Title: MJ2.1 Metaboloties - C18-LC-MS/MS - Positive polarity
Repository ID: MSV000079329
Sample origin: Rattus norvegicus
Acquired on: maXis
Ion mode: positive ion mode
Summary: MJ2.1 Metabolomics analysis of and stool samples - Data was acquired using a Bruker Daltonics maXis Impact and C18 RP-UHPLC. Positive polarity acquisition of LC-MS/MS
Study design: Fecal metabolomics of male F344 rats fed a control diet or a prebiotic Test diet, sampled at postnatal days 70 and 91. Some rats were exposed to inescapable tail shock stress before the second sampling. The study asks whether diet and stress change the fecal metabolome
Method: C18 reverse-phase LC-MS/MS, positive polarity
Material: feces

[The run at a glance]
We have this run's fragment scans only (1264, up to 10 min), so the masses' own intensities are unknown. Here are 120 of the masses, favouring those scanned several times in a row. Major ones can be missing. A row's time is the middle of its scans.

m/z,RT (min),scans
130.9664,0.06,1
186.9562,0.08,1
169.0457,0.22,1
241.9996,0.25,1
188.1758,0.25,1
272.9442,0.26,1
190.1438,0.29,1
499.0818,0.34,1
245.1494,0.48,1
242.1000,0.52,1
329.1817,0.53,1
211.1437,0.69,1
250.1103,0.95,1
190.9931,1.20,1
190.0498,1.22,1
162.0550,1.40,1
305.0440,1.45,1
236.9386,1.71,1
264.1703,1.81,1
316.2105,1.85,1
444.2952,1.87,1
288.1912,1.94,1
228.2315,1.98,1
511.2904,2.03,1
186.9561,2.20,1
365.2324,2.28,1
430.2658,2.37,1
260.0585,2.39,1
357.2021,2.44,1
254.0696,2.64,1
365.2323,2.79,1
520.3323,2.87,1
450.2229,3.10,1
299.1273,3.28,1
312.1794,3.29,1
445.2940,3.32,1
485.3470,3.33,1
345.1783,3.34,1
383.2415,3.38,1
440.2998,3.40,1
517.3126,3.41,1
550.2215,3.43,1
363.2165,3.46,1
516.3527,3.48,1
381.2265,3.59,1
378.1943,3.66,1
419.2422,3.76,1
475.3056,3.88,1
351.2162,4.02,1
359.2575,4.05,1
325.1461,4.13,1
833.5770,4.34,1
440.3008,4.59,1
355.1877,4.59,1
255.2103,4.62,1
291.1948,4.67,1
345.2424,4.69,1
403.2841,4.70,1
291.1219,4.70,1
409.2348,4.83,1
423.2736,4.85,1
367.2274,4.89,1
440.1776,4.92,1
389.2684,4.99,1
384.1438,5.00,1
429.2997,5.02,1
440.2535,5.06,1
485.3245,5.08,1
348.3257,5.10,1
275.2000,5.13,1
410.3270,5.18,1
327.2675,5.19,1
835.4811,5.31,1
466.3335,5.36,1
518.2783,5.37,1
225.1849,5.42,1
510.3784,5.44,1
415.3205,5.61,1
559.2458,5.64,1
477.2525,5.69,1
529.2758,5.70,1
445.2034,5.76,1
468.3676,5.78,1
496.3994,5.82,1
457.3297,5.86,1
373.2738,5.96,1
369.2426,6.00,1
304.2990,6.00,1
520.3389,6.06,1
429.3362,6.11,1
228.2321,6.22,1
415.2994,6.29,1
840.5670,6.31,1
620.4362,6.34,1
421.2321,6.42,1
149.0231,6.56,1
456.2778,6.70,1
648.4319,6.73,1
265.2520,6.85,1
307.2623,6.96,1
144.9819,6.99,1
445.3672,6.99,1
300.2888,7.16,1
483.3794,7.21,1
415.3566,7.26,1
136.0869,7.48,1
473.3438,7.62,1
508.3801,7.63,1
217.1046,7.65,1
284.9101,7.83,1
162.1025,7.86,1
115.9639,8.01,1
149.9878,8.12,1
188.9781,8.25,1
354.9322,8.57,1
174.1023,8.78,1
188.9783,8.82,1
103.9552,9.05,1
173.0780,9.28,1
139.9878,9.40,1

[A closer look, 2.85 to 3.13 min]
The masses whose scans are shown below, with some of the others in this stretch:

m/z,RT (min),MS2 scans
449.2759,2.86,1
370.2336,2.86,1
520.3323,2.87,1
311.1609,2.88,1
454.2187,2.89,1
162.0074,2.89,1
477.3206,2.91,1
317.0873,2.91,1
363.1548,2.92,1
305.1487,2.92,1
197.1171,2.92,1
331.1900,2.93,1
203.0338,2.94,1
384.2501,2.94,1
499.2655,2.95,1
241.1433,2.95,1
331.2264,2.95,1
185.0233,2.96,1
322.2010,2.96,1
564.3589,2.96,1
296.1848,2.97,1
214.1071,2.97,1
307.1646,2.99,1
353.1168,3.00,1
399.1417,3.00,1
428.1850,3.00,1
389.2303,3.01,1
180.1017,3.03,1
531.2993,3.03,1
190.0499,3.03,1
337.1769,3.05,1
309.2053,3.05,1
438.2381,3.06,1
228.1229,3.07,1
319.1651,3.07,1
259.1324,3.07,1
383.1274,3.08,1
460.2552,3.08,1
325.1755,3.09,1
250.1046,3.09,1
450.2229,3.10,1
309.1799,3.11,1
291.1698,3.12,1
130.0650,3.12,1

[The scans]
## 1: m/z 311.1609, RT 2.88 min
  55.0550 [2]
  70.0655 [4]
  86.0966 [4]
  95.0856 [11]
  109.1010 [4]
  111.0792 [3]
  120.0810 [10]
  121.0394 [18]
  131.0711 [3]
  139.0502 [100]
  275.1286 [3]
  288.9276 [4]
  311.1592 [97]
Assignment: Ion formula probably C15H23N2O5+. Possibly formed in the source.
Peak assignments: 311.1592 C15H23N2O5+ precursor; 139.0502 C6H7N2O2+ (loss of C9H16O3); 121.0394 C6H5N2O+ (loss of C9H18O4); 120.0810 C8H10N+ (loss of C7H13NO5); 95.0856 C7H11+; 86.0966 C5H12N+

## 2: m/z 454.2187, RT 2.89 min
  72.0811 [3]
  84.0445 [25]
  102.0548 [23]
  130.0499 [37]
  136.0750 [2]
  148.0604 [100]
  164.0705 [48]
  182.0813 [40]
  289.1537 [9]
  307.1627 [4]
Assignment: Low-mass fragments fit 130.0499 C5H8NO3+, 102.0548 C4H8NO2+, 84.0445 C4H6NO+. Commonly read as 84.0445 (glutamate or glutamine fragment), though other structures fit. Tentative formulas, best first: C21H32N3O8+ 0.33.

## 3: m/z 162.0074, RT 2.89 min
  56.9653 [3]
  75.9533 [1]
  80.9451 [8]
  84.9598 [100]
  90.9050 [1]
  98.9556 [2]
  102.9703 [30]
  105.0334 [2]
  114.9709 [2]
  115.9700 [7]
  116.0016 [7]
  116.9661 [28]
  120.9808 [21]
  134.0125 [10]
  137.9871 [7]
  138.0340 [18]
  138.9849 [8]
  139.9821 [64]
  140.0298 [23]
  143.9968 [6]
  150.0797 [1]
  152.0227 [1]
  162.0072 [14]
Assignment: Likely inorganic or metal-containing ion.

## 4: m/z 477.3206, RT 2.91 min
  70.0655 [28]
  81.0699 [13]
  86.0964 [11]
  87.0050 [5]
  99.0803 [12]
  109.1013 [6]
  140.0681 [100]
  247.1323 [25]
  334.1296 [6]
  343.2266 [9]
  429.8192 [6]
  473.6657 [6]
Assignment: Low-mass fragments fit 109.1013 C8H13+, 86.0964 C5H12N+, 81.0699 C6H9+, 70.0655 C4H8N+. Commonly read as 70.0655 (proline immonium), though other structures fit.

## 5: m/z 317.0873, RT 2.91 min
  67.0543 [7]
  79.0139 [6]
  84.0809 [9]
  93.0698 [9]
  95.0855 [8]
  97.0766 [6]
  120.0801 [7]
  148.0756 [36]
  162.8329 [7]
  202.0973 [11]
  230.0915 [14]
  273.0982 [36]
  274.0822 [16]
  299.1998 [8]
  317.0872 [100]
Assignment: Precursor loses HNCO to 274.0822, CO2 to 273.0982. Tentative formulas, best first: C14H13N4O5+ 0.51; C10H19N2NaO6P+ 0.08. Top candidate: [M+H]+ of C14H12N4O5. Assuming C14H13N4O5+: fragments: 274.0822 C13H12N3O4+, 273.0982 C13H13N4O3+, 230.0915 C12H12N3O2+, 202.0973 C11H12N3O+, 148.0756 C9H10NO+, 120.0801 C8H10N+, 93.0698 C7H9+, 67.0543 C5H7+.

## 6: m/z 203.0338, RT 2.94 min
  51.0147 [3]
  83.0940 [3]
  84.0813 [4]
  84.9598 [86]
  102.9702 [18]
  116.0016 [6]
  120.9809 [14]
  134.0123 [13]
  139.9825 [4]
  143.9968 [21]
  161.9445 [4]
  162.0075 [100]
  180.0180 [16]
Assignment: Likely calcium adduct ion: CaC5H11N2O4+.

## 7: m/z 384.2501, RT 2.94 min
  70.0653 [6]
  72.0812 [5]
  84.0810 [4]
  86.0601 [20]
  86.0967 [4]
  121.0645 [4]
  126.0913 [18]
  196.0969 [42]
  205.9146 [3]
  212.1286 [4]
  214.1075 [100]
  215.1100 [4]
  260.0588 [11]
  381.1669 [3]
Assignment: Low-mass fragments fit 86.0601 C4H8NO+, 70.0653 C4H8N+. Tentative formulas, best first: C19H34N3O5+ 0.14.

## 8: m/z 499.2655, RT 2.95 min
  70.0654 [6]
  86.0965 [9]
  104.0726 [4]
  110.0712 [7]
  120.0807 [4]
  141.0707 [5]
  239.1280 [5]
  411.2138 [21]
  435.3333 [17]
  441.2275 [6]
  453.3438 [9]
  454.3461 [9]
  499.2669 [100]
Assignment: Low-mass fragments fit 141.0707 C11H9+, 120.0807 C8H10N+, 110.0712 C5H8N3+, 86.0965 C5H12N+, 70.0654 C4H8N+. Commonly read as 120.0807 (phenylalanine immonium), 110.0712 (histidine immonium), 86.0965 (leucine or isoleucine immonium), though other structures fit.

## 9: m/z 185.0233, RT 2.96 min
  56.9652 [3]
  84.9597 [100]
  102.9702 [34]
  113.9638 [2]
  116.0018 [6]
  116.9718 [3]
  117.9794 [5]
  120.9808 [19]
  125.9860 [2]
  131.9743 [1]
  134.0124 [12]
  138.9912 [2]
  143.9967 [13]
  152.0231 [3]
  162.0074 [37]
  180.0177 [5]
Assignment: Likely calcium adduct ion: CaC5H9N2O3+.

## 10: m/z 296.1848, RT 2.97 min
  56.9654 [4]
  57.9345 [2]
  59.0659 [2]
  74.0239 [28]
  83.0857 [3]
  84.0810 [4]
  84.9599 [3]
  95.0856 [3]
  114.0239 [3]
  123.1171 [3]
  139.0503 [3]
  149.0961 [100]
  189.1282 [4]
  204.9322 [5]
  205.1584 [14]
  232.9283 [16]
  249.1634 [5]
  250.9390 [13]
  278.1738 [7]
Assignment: Likely formula C16H25NO4 ([M+H]+, ion C16H26NO4+).
Peak assignments: 278.1738 C16H24NO3+ (loss of H2O); 205.1584 C14H21O+ (loss of C2H5NO3); 189.1282 C13H17O+ (loss of C3H9NO3); 149.0961 C10H13O+ (loss of C6H13NO3); 74.0239 C2H4NO2+

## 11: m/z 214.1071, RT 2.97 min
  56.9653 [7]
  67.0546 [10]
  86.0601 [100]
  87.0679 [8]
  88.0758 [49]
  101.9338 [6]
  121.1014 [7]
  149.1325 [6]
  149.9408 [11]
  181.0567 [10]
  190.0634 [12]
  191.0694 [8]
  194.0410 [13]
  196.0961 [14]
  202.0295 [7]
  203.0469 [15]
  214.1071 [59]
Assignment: Likely formula C10H15NO4 ([M+H]+, ion C10H16NO4+).
Peak assignments: 214.1071 C10H16NO4+ precursor; 196.0961 C10H14NO3+ (loss of H2O); 121.1014 C9H13+ (loss of CH3NO4); 88.0758 C4H10NO+ (loss of C6H6O3); 86.0601 C4H8NO+ (loss of C6H8O3); 67.0546 C5H7+ (loss of C5H9NO4)

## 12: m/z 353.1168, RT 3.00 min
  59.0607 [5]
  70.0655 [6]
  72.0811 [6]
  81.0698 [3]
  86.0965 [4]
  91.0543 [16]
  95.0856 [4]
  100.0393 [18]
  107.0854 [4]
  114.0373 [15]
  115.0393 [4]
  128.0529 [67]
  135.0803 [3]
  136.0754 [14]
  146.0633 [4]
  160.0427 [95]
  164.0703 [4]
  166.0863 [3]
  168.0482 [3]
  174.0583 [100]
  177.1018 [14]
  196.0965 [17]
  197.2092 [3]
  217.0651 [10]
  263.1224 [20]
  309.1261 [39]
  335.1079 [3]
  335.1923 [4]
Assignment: [M+H]+ of C16H20N2O5S; best candidate, uncertain: Benzylpenicilloic acid, CC1(C)SC(C(NC(=O)Cc2ccccc2)C(=O)O)NC1C(=O)O.
Structure candidates for C16H20N2O5S [M+H]+, most likely first: Benzylpenicilloic acid, CC1(C)SC(C(NC(=O)Cc2ccccc2)C(=O)O)NC1C(=O)O: 0.68; CC1(C)C(C(=O)O)N2C(=O)C(NC(=O)Cc3ccccc3)C2[SH]1O: 0.07; none of these: 0.25
Peak assignments: 309.1261 C15H21N2O3S+ (loss of CO2); 263.1224 C14H19N2OS+ (loss of C2H2O4); 217.0651 C8H13N2O3S+ (loss of C8H8O2); 196.0965 C10H14NO3+ (loss of C6H7NO2S); 177.1018 C10H13N2O+ (loss of C6H8O4S); 174.0583 C7H12NO2S+ (loss of C9H9NO3); 164.0703 C9H10NO2+ (loss of C7H11NO3S); 160.0427 C6H10NO2S+ (loss of C10H11NO3); 146.0633 C6H12NOS+; 136.0754 C8H10NO+; 128.0529 C6H10NS+; 114.0373 C5H8NS+; 100.0393 C4H6NO2+; 95.0856 C7H11+; 91.0543 C7H7+; 86.0965 C5H12N+; 72.0811 C4H10N+; 70.0655 C4H8N+; 59.0607 C2H7N2+

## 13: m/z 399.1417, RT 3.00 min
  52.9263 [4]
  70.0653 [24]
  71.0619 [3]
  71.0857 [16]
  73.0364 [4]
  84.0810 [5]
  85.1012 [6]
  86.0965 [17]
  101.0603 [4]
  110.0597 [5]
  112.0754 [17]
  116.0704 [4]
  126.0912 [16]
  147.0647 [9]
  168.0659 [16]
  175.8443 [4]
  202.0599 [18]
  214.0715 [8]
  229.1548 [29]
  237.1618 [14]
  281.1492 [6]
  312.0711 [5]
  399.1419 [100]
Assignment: Low-mass fragments fit 168.0659 C8H10NO3+, 116.0704 C5H10NO2+, 101.0603 C5H9O2+, 86.0965 C5H12N+, 85.1012 C6H13+, 84.0810 C5H10N+, 71.0857 C5H11+, 70.0653 C4H8N+. Commonly read as 86.0965 (leucine or isoleucine immonium), 84.0810 (lysine or pipecolate immonium), 70.0653 (proline immonium), though other structures fit.

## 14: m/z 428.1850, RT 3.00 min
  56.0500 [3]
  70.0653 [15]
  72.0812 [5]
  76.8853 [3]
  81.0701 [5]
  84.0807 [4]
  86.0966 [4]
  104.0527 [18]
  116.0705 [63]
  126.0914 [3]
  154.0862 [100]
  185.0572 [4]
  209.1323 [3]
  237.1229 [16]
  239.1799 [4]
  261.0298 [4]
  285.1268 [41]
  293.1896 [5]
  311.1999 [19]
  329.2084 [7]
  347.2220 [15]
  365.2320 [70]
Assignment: Low-mass fragments fit 154.0862 C8H12NO2+, 116.0705 C5H10NO2+, 81.0701 C6H9+, 70.0653 C4H8N+. Commonly read as 70.0653 (proline immonium), though other structures fit.

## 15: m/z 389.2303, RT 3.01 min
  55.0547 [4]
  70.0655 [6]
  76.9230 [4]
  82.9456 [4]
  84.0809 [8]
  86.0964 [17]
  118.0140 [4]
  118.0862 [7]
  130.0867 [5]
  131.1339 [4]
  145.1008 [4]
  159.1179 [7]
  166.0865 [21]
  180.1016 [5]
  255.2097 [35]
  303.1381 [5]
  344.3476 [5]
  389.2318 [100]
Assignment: Low-mass fragments fit 145.1008 C11H13+, 130.0867 C6H12NO2+, 118.0862 C5H12NO2+, 86.0964 C5H12N+, 84.0809 C5H10N+, 70.0655 C4H8N+, 55.0547 C4H7+. Commonly read as 86.0964 (leucine or isoleucine immonium), 84.0809 (lysine or pipecolate immonium), 70.0655 (proline immonium), though other structures fit.

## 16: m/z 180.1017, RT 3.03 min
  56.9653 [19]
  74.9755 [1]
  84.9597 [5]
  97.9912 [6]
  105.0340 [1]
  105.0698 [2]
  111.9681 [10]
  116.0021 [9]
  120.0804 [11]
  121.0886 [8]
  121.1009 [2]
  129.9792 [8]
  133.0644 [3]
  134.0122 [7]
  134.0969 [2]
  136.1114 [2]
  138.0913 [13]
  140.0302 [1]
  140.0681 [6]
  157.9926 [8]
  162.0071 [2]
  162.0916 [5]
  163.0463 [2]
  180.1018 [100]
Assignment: The ion is C10H14NO2+.

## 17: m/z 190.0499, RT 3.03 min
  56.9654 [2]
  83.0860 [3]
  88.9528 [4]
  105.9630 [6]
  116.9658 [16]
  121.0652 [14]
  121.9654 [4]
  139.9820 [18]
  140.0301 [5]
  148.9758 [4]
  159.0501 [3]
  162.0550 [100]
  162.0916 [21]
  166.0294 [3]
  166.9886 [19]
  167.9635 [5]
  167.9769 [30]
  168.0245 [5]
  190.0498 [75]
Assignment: [M+H]+ of C10H7NO3; probably Kynurenic acid, O=C(O)c1cc(=O)c2ccccc2[nH]1 or a near isomer.

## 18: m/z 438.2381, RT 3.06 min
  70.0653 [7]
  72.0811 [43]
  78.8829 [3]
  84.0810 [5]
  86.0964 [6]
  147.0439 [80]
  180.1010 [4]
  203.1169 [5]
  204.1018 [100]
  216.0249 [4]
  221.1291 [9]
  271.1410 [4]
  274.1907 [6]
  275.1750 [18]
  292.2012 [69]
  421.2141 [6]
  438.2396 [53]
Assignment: [M+H]+ of C25H31N3O4. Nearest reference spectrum Dicoumaroyl Spermidine, O=C(C=Cc1ccc(O)cc1)NCCCCNCCCNC(=O)C=Cc1ccc(O)cc1; the fit is partial, so an isomer is as likely.
Peak assignments: 438.2396 C25H32N3O4+ precursor; 292.2012 C16H26N3O2+ (loss of C9H6O2); 275.1750 C16H23N2O2+ (loss of C9H9NO2); 274.1907 C16H24N3O+ (loss of C9H8O3); 221.1291 C12H17N2O2+; 204.1018 C12H14NO2+; 203.1169 C12H15N2O+; 147.0439 C9H7O2+; 72.0811 C4H10N+

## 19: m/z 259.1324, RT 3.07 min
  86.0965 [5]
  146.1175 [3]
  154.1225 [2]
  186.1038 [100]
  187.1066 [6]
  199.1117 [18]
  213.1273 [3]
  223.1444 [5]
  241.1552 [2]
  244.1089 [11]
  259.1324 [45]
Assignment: The ion is C16H19O3+.
Peak assignments: 259.1324 C16H19O3+ precursor; 244.1089 C15H16O3+•; 199.1117 C14H15O+ (loss of C2H4O2); 186.1038 C13H14O+•

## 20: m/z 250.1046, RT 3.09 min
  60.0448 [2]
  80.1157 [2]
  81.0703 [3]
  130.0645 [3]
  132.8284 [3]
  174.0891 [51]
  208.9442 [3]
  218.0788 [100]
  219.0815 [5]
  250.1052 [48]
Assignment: Likely formula C11H17NO4 ([M+Na]+, ion C11H17NNaO4+).
Peak assignments: 250.1052 C11H17NNaO4+ precursor; 218.0788 C10H13NNaO3+ (loss of CH4O); 174.0891 C9H13NNaO+ (loss of C2H4O3)

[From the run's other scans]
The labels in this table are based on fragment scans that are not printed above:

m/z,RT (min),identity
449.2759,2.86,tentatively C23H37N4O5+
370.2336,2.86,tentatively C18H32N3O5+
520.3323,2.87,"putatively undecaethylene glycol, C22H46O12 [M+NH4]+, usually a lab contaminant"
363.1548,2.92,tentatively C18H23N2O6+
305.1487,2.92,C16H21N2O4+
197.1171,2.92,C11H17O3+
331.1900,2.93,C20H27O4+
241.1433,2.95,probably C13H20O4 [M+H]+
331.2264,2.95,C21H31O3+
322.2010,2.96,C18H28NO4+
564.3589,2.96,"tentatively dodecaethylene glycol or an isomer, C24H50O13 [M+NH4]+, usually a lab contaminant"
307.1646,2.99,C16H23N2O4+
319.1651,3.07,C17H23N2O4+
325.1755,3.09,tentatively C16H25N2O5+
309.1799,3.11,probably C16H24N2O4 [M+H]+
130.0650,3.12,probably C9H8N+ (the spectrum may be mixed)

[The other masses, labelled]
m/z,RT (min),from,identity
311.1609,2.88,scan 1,tentatively C15H23N2O5+
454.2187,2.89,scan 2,unknown
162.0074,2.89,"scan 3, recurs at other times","probably an inorganic or metal-containing ion (perhaps background, or a peak's tail)"
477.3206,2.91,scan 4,unknown
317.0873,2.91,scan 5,unknown
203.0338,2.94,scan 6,probably a calcium adduct ion
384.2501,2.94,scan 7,unknown
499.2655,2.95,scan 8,unknown
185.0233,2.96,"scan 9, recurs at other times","probably a calcium adduct ion (perhaps background, or a peak's tail)"
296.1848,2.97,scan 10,probably C16H25NO4 [M+H]+
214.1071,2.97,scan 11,probably C10H15NO4 [M+H]+
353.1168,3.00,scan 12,"tentatively Benzylpenicilloic acid, C16H20N2O5S [M+H]+"
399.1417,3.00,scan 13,unknown
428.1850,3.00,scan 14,unknown
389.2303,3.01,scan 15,unknown
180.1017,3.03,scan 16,probably C10H14NO2+
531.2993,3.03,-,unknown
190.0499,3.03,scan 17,"likely Kynurenic acid or an isomer, C10H7NO3 [M+H]+"
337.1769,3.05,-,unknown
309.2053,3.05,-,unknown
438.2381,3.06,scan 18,"tentatively Dicoumaroyl Spermidine or an isomer, C25H31N3O4 [M+H]+"
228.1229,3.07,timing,probably [M+H]+ of the molecule that gives 250.1046 (C11H17NO4)
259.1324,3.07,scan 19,C16H19O3+
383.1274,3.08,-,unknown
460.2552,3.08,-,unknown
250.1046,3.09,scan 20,probably C11H17NO4 [M+Na]+
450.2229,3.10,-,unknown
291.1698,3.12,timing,probably [M+H-H2O]+ of the molecule that gives 309.1799 (C16H24N2O4)

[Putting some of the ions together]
- At 3.09 min, 2 masses probably come from one molecule, C11H17NO4: 250.1046 [M+Na]+ and 228.1229 [M+H]+.
- At 3.11 min, 2 masses probably come from one molecule, C16H24N2O4: 309.1799 [M+H]+ and 291.1698 [M+H-H2O]+.